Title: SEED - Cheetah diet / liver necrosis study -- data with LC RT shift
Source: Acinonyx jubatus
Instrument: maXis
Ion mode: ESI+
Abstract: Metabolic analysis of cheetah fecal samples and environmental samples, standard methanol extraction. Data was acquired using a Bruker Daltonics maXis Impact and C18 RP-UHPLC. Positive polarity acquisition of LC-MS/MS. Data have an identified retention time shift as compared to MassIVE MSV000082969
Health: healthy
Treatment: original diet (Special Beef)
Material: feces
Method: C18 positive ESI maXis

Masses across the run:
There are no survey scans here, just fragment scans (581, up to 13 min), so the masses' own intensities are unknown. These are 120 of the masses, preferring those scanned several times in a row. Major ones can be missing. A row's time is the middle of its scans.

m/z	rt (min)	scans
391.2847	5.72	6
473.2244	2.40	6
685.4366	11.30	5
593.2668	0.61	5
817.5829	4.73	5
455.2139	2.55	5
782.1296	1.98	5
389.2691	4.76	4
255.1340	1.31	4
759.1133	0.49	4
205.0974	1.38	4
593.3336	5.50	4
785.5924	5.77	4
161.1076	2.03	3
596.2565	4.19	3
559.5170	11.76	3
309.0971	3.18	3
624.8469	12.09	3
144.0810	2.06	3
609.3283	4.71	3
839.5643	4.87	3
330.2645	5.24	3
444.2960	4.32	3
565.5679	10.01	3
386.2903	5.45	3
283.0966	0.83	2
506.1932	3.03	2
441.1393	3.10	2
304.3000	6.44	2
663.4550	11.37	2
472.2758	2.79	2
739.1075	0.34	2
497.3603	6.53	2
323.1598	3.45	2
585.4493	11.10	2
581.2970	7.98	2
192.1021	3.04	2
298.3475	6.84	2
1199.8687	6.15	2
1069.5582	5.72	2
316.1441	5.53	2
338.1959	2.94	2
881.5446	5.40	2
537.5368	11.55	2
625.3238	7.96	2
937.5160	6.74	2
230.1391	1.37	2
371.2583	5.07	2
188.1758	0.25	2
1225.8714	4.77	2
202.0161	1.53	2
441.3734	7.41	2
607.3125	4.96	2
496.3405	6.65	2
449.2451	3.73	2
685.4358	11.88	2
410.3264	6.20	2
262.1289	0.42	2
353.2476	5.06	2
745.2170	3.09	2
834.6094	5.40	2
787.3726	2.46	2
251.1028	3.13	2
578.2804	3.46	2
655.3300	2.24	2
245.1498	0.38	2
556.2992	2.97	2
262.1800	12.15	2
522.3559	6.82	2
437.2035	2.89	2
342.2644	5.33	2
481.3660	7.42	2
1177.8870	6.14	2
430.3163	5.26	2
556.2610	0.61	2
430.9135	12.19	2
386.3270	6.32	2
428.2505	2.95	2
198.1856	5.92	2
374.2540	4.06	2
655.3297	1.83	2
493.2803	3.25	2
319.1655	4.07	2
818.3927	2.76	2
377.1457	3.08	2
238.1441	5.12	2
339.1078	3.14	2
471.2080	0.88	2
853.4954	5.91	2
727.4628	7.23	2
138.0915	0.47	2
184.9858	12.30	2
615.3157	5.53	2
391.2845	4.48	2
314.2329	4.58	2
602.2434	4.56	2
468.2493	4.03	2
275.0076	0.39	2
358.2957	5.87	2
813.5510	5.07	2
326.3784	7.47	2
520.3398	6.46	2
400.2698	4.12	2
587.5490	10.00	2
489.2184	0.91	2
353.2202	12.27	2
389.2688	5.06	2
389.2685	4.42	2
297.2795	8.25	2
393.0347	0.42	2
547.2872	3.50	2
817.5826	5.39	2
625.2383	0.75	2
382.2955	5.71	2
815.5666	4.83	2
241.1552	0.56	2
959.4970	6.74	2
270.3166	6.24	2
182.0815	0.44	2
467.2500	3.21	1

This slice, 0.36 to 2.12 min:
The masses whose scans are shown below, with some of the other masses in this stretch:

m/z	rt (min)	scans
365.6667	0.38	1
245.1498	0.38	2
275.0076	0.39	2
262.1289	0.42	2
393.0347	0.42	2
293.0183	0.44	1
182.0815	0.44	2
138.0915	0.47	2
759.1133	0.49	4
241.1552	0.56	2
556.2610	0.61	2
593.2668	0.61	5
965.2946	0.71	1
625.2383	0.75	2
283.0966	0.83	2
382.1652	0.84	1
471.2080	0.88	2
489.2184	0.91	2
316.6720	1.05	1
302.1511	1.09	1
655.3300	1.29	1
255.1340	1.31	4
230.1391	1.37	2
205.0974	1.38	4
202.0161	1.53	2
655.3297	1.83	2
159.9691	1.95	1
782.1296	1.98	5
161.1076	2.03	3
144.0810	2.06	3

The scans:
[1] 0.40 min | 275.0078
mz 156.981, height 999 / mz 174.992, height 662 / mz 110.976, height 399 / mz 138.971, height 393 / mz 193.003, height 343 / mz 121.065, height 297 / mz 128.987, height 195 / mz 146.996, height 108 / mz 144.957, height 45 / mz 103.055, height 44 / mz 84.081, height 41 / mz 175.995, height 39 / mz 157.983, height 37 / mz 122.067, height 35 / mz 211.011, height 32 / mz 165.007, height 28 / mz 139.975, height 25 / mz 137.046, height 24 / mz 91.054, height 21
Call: Likely metal adduct ion. Estimated probability 0.84.

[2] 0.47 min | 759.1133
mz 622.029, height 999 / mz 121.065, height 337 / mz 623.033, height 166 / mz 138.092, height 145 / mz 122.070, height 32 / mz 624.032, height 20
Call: Low-mass fragments fit 138.092 C8H12NO+, 121.065 C8H9O+. No confident formula. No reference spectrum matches.

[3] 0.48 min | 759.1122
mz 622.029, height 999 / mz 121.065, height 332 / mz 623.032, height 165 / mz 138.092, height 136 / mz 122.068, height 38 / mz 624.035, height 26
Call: Low-mass fragments fit 138.092 C8H12NO+, 121.065 C8H9O+. No confident formula. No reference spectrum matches.

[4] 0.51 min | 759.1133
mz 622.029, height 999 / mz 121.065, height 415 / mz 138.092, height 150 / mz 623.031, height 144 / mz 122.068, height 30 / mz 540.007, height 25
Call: Low-mass fragments fit 138.092 C8H12NO+, 121.065 C8H9O+. No confident formula. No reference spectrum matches.

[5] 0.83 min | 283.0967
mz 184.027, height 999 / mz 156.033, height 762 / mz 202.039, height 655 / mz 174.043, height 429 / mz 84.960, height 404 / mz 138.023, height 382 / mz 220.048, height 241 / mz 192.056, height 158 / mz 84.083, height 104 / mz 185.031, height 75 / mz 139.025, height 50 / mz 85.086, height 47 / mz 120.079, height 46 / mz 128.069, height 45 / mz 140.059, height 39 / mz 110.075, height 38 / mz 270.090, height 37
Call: Probably not a sample metabolite as such: calcium adduct ion, CaC11H19N2O4+. Estimated probability 0.78.

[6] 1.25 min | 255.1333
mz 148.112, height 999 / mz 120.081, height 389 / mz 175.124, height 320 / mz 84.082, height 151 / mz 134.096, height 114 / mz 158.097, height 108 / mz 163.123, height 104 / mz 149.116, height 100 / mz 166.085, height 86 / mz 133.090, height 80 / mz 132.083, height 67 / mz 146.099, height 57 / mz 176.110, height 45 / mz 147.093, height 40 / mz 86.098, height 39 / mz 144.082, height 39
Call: Low-mass fragments fit 163.123 C10H15N2+, 148.112 C10H14N+, 134.096 C9H12N+, 120.081 C8H10N+. Commonly read as 120.081 (phenylalanine immonium), though other structures fit. No confident formula. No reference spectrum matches.

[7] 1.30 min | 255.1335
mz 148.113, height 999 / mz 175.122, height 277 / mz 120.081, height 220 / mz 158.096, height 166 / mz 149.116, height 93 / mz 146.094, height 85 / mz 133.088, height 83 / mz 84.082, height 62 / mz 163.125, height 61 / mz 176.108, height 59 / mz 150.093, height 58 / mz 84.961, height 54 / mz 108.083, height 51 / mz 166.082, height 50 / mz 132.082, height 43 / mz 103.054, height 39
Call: Low-mass fragments fit 148.113 C10H14N+, 120.081 C8H10N+. Commonly read as 120.081 (phenylalanine immonium), though other structures fit. Tentative formulas, best first: C12H19N2O4+ 0.12. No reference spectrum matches.

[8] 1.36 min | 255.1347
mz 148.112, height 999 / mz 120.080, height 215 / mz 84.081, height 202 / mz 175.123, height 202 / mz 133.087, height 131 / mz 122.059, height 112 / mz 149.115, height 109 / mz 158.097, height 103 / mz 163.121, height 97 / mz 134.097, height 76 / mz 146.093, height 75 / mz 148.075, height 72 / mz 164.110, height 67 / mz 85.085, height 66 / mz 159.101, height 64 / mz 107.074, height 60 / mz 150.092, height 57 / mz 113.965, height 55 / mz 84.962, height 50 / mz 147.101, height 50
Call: Ion C12H19N2O4+, likely [M+H]+ of C12H18N2O4; structure open. Estimated probability 0.88.
Peak formulas, by exact mass:
84.081 C5H10N+ (loss of C7H9NO4)
120.080 C8H10N+ (loss of C4H9NO4)
134.097 C9H12N+ (loss of C3H7NO4)
147.101 C7H15O3+ (loss of C5H4N2O)
148.075 C9H10NO+ (loss of C3H9NO3)
148.112 C10H14N+ (loss of C2H5NO4)
150.092 C9H12NO+ (loss of C3H7NO3)
158.097 C11H12N+
159.101 C8H15O3+ (loss of C4H4N2O)
175.123 C11H15N2+ (loss of CH4O4)

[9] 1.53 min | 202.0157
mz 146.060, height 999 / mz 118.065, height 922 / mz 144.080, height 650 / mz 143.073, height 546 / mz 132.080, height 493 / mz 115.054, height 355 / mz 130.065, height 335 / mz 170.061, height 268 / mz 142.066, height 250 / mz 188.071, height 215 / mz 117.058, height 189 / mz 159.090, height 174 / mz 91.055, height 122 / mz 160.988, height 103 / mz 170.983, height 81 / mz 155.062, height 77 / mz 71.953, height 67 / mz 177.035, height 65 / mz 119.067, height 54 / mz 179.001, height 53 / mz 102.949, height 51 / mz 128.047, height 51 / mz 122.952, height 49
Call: No confident formula. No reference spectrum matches.

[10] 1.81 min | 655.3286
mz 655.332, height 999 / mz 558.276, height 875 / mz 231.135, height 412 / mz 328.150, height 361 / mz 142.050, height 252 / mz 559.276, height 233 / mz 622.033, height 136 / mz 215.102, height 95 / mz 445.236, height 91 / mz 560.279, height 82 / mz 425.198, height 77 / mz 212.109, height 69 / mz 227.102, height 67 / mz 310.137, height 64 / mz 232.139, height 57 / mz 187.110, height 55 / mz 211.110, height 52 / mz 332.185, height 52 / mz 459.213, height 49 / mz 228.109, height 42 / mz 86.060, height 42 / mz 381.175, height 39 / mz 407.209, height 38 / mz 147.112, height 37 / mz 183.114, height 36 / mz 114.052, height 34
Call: Ion C29H47N6O11+, likely [M+H]+ of C29H46N6O11; structure open.

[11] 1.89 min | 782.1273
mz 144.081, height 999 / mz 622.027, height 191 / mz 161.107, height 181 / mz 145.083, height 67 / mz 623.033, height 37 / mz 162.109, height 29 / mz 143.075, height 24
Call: Low-mass fragments fit 161.107 C10H13N2+, 144.081 C10H10N+. No confident formula. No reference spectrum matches.

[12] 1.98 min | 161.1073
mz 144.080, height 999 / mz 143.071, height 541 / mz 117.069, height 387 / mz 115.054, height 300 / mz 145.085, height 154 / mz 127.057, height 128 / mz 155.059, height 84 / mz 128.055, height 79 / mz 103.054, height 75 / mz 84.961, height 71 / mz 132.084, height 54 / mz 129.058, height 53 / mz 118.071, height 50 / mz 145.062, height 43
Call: Ion formula C10H13N2+; adduct and structure open. Another ion of the same compound would help confirm this.

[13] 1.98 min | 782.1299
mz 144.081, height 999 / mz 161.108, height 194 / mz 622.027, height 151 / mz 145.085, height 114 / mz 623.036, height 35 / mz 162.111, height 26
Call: Low-mass fragments fit 161.108 C10H13N2+, 144.081 C10H10N+. No confident formula. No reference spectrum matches.

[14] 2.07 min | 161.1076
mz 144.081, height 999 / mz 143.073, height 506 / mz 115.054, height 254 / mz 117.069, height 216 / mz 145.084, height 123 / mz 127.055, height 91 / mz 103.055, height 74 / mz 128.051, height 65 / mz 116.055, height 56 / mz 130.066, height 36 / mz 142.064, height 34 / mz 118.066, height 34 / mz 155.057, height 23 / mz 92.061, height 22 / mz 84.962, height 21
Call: Likely Tryptamine, NCCc1c[nH]c2ccccc12 (C10H12N2, [M+H]+). Estimated probability 0.83.
Candidates for C10H12N2 [M+H]+, with the chance of each:
Tryptamine, NCCc1c[nH]c2ccccc12 83%
other 17%
Peak formulas, by exact mass:
103.055 C8H7+ (loss of C2H6N2)
115.054 C9H7+ (loss of CH6N2)
143.073 C10H9N+•
144.081 C10H10N+ (loss of NH3)

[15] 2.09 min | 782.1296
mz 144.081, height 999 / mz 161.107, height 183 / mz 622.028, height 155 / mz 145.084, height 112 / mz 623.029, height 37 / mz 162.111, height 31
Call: Low-mass fragments fit 161.107 C10H13N2+, 144.081 C10H10N+. No confident formula. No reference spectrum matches.

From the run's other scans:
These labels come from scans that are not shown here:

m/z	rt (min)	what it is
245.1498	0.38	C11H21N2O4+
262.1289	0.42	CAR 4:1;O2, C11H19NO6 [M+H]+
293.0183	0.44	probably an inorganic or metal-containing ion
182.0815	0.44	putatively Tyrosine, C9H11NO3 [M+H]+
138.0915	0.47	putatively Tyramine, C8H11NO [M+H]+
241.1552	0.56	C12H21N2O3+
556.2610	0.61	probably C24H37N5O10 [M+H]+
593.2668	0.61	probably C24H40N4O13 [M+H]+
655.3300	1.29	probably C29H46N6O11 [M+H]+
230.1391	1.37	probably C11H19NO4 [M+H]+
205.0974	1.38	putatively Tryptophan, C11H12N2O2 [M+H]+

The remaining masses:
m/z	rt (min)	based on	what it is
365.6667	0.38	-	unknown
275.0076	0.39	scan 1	probably a metal adduct ion
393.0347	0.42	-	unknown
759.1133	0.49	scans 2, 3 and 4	unknown
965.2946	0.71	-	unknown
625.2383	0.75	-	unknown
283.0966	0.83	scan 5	probably a calcium adduct ion
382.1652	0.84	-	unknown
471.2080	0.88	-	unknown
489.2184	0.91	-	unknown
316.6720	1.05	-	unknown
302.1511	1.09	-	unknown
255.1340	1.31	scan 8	probably C12H18N2O4 [M+H]+
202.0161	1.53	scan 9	unknown
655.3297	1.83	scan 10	probably C29H46N6O11 [M+H]+
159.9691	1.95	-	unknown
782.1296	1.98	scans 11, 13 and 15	unknown
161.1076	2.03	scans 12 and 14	likely Tryptamine, C10H12N2 [M+H]+
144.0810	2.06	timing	probably [M+H-NH3]+ of the molecule that gives 161.1076 (likely Tryptamine)

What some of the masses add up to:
- At 2.03 min, 2 masses probably come from one molecule, likely Tryptamine (C10H12N2): 161.1076 [M+H]+ and 144.0810 [M+H-NH3]+.